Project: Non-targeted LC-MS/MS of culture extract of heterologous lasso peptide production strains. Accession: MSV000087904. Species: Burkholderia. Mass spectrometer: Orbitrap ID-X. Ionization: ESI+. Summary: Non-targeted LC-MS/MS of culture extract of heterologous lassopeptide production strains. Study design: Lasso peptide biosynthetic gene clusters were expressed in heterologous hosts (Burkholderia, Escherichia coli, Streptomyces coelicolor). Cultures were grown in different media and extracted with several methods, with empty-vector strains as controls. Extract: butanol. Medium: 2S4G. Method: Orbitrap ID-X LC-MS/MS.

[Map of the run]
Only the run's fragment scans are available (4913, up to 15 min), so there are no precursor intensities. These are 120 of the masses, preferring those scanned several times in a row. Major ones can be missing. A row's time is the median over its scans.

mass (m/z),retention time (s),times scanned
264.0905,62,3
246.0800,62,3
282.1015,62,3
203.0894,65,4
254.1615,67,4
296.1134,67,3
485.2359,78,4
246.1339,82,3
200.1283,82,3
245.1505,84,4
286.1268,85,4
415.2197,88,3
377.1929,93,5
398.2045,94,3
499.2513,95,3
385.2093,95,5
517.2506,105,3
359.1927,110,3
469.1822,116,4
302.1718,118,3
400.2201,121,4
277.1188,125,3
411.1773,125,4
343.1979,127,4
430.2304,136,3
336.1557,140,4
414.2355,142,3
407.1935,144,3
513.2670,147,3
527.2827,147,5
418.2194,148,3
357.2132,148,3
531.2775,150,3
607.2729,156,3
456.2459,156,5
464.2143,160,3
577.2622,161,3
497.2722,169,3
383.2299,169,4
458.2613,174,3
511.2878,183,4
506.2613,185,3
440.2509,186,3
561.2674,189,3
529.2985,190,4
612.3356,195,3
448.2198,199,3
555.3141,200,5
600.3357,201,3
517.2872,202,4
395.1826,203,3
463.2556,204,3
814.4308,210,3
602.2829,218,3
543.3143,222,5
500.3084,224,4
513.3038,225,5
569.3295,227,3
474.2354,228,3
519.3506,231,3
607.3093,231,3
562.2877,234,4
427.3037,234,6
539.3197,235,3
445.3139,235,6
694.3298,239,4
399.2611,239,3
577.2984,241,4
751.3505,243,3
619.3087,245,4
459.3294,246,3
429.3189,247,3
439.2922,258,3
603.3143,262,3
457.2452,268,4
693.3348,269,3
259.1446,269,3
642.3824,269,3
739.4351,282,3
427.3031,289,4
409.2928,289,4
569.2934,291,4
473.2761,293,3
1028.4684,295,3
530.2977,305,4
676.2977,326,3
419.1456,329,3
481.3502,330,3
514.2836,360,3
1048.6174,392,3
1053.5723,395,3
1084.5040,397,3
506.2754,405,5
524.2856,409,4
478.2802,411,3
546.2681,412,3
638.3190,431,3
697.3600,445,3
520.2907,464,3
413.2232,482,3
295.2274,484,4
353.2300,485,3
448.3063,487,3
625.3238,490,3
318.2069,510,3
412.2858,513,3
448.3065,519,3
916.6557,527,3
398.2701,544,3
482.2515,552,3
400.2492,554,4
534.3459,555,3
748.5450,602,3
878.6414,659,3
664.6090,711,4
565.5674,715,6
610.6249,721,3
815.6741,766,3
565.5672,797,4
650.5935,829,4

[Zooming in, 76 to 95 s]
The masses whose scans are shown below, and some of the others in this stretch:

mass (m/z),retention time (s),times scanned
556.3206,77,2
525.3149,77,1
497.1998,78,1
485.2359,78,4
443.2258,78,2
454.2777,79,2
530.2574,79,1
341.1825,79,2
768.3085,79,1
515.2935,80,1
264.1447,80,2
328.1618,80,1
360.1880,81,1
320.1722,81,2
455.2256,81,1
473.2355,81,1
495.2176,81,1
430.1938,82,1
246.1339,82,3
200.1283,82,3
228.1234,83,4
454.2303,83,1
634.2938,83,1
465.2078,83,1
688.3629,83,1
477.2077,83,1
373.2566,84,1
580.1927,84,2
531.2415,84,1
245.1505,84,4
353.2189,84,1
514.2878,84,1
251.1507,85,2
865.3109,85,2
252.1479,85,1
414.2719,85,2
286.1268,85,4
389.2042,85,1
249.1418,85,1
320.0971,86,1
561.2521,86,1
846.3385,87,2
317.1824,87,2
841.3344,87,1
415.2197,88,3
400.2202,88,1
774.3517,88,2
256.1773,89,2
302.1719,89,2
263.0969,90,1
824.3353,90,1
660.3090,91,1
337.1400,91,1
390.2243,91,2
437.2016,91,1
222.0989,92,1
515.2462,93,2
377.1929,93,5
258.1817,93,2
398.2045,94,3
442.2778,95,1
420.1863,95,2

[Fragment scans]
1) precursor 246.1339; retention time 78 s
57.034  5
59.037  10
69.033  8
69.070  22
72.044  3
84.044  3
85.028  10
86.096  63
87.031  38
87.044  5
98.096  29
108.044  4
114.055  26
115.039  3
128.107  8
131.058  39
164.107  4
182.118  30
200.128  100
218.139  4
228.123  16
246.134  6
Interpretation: Ion formula C11H20NO5+; adduct and structure open.

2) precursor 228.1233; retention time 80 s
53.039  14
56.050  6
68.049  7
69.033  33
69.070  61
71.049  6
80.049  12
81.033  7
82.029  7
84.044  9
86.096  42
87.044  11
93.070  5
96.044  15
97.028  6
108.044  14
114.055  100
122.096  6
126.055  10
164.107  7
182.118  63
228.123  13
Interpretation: Fragments: 182.118 C10H16NO2+, 114.055 C5H8NO2+. Ion formula C11H18NO4+; adduct and structure open.

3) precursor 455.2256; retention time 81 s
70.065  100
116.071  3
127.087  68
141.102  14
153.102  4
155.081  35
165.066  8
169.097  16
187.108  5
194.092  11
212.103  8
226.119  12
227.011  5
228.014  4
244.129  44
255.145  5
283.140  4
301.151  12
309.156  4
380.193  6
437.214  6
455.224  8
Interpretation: C19H31N6O7+; most likely C19H30N6O7 as [M+H]+. No structure assigned. Class: Polypeptides.
Ranked candidates for C19H30N6O7 [M+H]+: CC(NC(=O)C1CCCN1C(=O)CNC(=O)C1CCCN1C(=O)CN)C(=O)NCC(=O)O (in silico): 19% | none of these: 81%

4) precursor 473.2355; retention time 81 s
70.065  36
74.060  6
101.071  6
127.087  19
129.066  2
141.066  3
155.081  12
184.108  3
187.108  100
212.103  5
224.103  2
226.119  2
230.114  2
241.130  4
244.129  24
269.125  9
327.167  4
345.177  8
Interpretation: Fragment formulas: 269.125 C11H17N4O4+, 244.129 C10H18N3O4+, 187.108 C8H15N2O3+, 155.081 C7H11N2O2+, 127.087 C6H11N2O+, 70.065 C4H8N+. C19H33N6O8+; most likely C19H32N6O8 as [M+H]+. No structure assigned. Class: Polypeptides.

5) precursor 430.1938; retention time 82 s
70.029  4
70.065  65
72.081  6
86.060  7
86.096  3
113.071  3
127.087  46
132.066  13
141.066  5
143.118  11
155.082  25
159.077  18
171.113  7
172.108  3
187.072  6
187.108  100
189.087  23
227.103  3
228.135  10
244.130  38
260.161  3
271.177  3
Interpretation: C17H28N5O8+; most likely C17H27N5O8 as [M+H]+. No structure assigned.
Ranked candidates for C17H27N5O8 [M+H]+: CC(NC(=O)C1CCCN1C(=O)CNC(=O)C(C)NC(=O)C(N)CC(=O)O)C(=O)O (in silico): 15% | none of these: 85%

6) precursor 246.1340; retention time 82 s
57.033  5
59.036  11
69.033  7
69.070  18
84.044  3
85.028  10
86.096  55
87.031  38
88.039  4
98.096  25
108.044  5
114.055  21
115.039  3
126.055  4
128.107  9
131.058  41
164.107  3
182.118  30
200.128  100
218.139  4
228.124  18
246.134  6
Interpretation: Ion formula C11H20NO5+; adduct and structure open. Class: Carboxylic acids and derivatives.

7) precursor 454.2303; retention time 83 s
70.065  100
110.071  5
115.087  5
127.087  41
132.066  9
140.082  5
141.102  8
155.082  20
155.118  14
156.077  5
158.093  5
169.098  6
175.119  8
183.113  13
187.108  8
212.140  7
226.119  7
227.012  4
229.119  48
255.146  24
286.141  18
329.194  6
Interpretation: C20H32N5O7+; most likely C20H31N5O7 as [M+H]+. No structure assigned.
Ranked candidates for C20H31N5O7 [M+H]+: CC(NC(=O)C1CCCN1)C(=O)NCC(=O)N1CCCC1C(=O)N1CC(O)CC1C(=O)O (in silico): 15% | none of these: 85%

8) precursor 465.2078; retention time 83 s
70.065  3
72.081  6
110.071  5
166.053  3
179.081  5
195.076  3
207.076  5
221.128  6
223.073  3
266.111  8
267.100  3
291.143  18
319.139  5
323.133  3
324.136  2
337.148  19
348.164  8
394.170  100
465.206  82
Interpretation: C18H30N6NaO7+; most likely C18H30N6O7 as [M+Na]+. No structure assigned. Another ion of the same compound would help confirm this.

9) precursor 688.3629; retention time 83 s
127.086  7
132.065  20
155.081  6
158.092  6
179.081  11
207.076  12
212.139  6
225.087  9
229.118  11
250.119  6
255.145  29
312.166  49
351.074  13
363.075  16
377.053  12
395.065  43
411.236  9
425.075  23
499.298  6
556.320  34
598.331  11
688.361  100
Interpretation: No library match. Formula: undetermined. Precursor loses C5H8O4 to 556.320. By mass alone: 158.092 C6H12N3O2+, 155.081 C7H11N2O2+, 132.065 C5H10NO3+.

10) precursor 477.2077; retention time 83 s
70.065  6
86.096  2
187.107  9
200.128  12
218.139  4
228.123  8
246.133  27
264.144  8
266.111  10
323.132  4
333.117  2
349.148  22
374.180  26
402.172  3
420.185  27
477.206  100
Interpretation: Appears at about the same time as scan 3, and the two masses fit one molecule, C19H30N6O7, as [M+H]+ there and [M+Na]+ here. The ion is then C19H30N6NaO7+.

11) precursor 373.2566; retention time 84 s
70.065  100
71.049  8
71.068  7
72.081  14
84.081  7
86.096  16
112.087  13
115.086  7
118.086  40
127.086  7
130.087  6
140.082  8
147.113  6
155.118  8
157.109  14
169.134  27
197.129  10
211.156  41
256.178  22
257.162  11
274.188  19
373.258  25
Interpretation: Fragments: 211.156 C10H19N4O+, 70.065 C4H8N+. C16H33N6O4+; most likely C16H32N6O4 as [M+H]+. No structure assigned.
Ranked candidates for C16H32N6O4 [M+H]+: Arg-Val-Val, CC(C)C(NC(=O)C(NC(=O)C(N)CCCN=C(N)N)C(C)C)C(=O)O: 50% | none of these: 50%

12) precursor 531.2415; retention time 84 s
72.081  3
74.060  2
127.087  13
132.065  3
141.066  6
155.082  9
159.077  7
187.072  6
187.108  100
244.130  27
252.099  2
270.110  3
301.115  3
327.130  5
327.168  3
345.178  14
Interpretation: C21H35N6O10+; most likely C21H34N6O10 as [M+H]+. No structure assigned.

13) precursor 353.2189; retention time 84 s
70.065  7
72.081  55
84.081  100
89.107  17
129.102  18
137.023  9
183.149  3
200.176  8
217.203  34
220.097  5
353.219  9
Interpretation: Assigned ions: 217.203 C10H25N4O+, 137.023 C7H5O3+, 129.102 C6H13N2O+, 89.107 C4H13N2+, 84.081 C5H10N+, 72.081 C4H10N+. C17H29N4O4+; most likely C17H28N4O4 as [M+H]+. No structure assigned.
Ranked candidates for C17H28N4O4 [M+H]+: NCCCCNC(=O)C(N)CCCCNC(=O)c1cccc(O)c1O (in silico): 13% | none of these: 87%

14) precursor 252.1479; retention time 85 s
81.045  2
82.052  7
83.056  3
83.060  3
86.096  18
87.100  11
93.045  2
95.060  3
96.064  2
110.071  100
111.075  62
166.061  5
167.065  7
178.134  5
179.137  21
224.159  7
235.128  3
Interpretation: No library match. Formula: undetermined. By mass alone: 110.071 C5H8N3+, 86.096 C5H12N+. Possible markers: 110.071 (histidine immonium), 86.096 (leucine or isoleucine immonium).

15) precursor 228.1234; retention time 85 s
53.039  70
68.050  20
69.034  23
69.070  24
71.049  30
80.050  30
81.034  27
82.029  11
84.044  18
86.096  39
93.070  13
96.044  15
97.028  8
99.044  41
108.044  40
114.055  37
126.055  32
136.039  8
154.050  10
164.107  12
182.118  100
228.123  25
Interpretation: Fragments: 182.118 C10H16NO2+, 108.044 C6H6NO+, 99.044 C5H7O2+, 53.039 C4H5+. Ion formula C11H18NO4+; adduct and structure open.

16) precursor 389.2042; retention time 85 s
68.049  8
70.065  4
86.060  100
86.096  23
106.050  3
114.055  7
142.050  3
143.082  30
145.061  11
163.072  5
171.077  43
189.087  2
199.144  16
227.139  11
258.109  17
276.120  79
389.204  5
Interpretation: Tentative composition C16H29N4O7+.

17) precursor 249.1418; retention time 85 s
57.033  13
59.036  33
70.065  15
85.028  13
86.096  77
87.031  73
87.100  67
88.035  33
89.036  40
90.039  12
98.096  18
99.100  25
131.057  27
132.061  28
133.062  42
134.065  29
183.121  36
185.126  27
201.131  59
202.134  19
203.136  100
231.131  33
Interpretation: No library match. Formula: undetermined. Precursor loses H2O to 231.131, CH2O2 to 203.136, CH2O2 + H2O to 185.126. By mass alone: 98.096 C6H12N+, 86.096 C5H12N+, 70.065 C4H8N+. Possible markers: 86.096 (leucine or isoleucine immonium).

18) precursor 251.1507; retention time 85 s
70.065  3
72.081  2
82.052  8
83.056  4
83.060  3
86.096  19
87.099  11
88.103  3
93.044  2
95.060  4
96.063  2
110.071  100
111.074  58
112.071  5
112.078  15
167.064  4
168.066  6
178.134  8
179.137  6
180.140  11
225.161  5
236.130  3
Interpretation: Tentative composition C12H19N4O2+.

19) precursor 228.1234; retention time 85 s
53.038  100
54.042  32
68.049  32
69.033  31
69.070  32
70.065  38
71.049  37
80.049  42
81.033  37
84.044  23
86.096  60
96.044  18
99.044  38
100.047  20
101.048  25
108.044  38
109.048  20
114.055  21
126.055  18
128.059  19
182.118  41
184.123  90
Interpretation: Ion formula C11H18NO4+; adduct and structure open. Possibly formed in the source.

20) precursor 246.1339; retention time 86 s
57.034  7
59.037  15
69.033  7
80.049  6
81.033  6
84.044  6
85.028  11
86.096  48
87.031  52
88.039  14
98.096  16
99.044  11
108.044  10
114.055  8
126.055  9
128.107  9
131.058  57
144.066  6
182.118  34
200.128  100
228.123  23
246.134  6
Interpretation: Ion formula C11H20NO5+; adduct and structure open.

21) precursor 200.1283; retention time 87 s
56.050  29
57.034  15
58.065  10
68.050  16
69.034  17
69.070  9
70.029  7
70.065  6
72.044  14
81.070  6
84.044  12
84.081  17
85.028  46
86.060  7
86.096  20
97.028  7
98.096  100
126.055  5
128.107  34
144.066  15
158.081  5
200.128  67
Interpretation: Ion formula C10H18NO3+; adduct and structure open.

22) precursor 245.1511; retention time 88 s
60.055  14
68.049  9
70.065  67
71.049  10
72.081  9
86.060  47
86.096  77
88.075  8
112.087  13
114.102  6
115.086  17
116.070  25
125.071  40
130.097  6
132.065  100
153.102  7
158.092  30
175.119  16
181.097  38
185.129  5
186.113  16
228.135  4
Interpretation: Tentative composition C11H21N2O4+.
Ranked candidates for C11H20N2O4 [M+H]+: CC(C)CC(N)C(=O)N1CC(O)CC1C(=O)O: 20% | isoleucyl-hydroxyproline, CCC(C)C(N)C(=O)N1CC(O)CC1C(=O)O: 8% | Hydroxyprolyl-Isoleucine, CCC(C)C(NC(=O)C1CC(O)CN1)C(=O)O: 7% | hydroxyprolyl-l-leucine, CC(C)CC(NC(=O)C1CC(O)CN1)C(=O)O: 4% | none of these: 61%

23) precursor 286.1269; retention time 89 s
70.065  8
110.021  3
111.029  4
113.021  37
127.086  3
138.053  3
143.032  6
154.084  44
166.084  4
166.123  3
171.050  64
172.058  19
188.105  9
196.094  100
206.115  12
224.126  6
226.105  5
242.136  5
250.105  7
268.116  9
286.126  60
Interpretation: Ion formula C11H21NNaO6+; adduct and structure open.

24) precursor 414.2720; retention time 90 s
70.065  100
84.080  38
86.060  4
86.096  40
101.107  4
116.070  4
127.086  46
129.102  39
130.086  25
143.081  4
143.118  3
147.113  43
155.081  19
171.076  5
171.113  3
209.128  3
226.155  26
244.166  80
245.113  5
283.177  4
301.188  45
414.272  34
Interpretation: Fragments: 301.188 C13H25N4O4+, 244.166 C11H22N3O3+, 127.086 C6H11N2O+, 70.065 C4H8N+. C19H36N5O5+; most likely C19H35N5O5 as [M+H]+. No structure assigned.

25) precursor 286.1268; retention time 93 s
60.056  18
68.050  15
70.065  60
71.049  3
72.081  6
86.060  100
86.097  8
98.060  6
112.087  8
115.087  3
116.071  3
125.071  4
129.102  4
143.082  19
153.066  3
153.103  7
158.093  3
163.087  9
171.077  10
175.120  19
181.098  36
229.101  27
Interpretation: Ion formula C11H21NNaO6+; adduct and structure open. A better scan would help confirm this.

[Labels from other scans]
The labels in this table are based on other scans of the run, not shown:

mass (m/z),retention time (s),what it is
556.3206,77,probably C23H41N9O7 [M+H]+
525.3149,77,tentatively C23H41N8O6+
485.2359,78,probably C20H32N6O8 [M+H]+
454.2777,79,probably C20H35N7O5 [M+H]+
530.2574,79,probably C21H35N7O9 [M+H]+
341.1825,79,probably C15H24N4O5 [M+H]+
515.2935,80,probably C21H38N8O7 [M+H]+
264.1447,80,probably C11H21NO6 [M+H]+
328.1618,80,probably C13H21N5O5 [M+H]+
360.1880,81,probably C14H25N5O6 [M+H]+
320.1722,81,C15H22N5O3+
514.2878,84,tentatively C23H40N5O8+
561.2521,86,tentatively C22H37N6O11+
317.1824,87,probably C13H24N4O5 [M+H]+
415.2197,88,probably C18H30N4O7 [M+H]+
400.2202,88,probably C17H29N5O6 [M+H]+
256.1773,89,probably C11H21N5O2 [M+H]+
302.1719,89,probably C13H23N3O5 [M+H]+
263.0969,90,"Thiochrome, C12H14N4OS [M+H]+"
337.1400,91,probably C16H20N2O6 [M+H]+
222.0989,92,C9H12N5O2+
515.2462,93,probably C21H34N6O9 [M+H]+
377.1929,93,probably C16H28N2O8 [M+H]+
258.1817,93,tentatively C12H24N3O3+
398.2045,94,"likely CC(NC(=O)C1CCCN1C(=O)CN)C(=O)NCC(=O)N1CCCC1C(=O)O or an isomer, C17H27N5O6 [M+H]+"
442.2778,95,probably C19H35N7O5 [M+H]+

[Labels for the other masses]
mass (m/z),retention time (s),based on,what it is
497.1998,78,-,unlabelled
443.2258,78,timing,probably [M+H]+ of the molecule that gives 465.2078 (C18H30N6O7)
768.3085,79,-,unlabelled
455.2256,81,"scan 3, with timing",probably [M+H-H2O]+ of the molecule that gives 473.2355 (C19H32N6O8)
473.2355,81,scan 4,probably C19H32N6O8 [M+H]+
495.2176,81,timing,probably [M+Na]+ of the molecule that gives 473.2355 (C19H32N6O8)
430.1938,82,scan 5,probably C17H27N5O8 [M+H]+
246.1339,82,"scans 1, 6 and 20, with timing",probably [M+H-H2O]+ of the molecule that gives 264.1447 (C11H21NO6)
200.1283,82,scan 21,C10H18NO3+
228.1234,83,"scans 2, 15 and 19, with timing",probably [M+H-2H2O]+ of the molecule that gives 264.1447 (C11H21NO6)
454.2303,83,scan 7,probably C20H31N5O7 [M+H]+
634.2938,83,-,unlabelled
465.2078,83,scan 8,probably C18H30N6O7 [M+Na]+
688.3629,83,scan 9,unlabelled
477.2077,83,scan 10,probably C19H30N6O7 [M+Na]+
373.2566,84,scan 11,probably C16H32N6O4 [M+H]+
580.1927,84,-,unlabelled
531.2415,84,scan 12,probably C21H34N6O10 [M+H]+
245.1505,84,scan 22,tentatively C11H21N2O4+
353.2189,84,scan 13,probably C17H28N4O4 [M+H]+
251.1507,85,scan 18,tentatively C12H19N4O2+
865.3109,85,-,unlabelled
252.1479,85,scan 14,unlabelled
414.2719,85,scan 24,probably C19H35N5O5 [M+H]+
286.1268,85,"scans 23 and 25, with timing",probably [M+Na]+ of the molecule that gives 264.1447 (C11H21NO6)
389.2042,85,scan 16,tentatively C16H29N4O7+
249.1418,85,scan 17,unlabelled
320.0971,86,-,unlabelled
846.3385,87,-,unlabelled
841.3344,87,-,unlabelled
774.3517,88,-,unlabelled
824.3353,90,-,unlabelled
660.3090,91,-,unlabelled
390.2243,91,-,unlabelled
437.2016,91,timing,probably [M+Na]+ of the molecule that gives 415.2197 (C18H30N4O7)
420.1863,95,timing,probably [M+Na]+ of the molecule that gives 398.2045 (C17H27N5O6)

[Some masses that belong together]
- At 80 s, 4 masses probably come from one molecule, C11H21NO6: 264.1447 [M+H]+, 286.1268 [M+Na]+, 246.1339 [M+H-H2O]+ and 228.1234 [M+H-2H2O]+.
- At 81 s, 3 masses probably come from one molecule, C19H32N6O8: 473.2355 [M+H]+, 495.2176 [M+Na]+ and 455.2256 [M+H-H2O]+.
- At 83 s, 2 masses probably come from one molecule, C18H30N6O7: 465.2078 [M+Na]+ and 443.2258 [M+H]+.
- At 88 s, 2 masses probably come from one molecule, C18H30N4O7: 415.2197 [M+H]+ and 437.2016 [M+Na]+.
- At 94 s, 2 masses probably come from one molecule, likely CC(NC(=O)C1CCCN1C(=O)CN)C(=O)NCC(=O)N1CCCC1C(=O)O or an isomer (C17H27N5O6): 398.2045 [M+H]+ and 420.1863 [M+Na]+.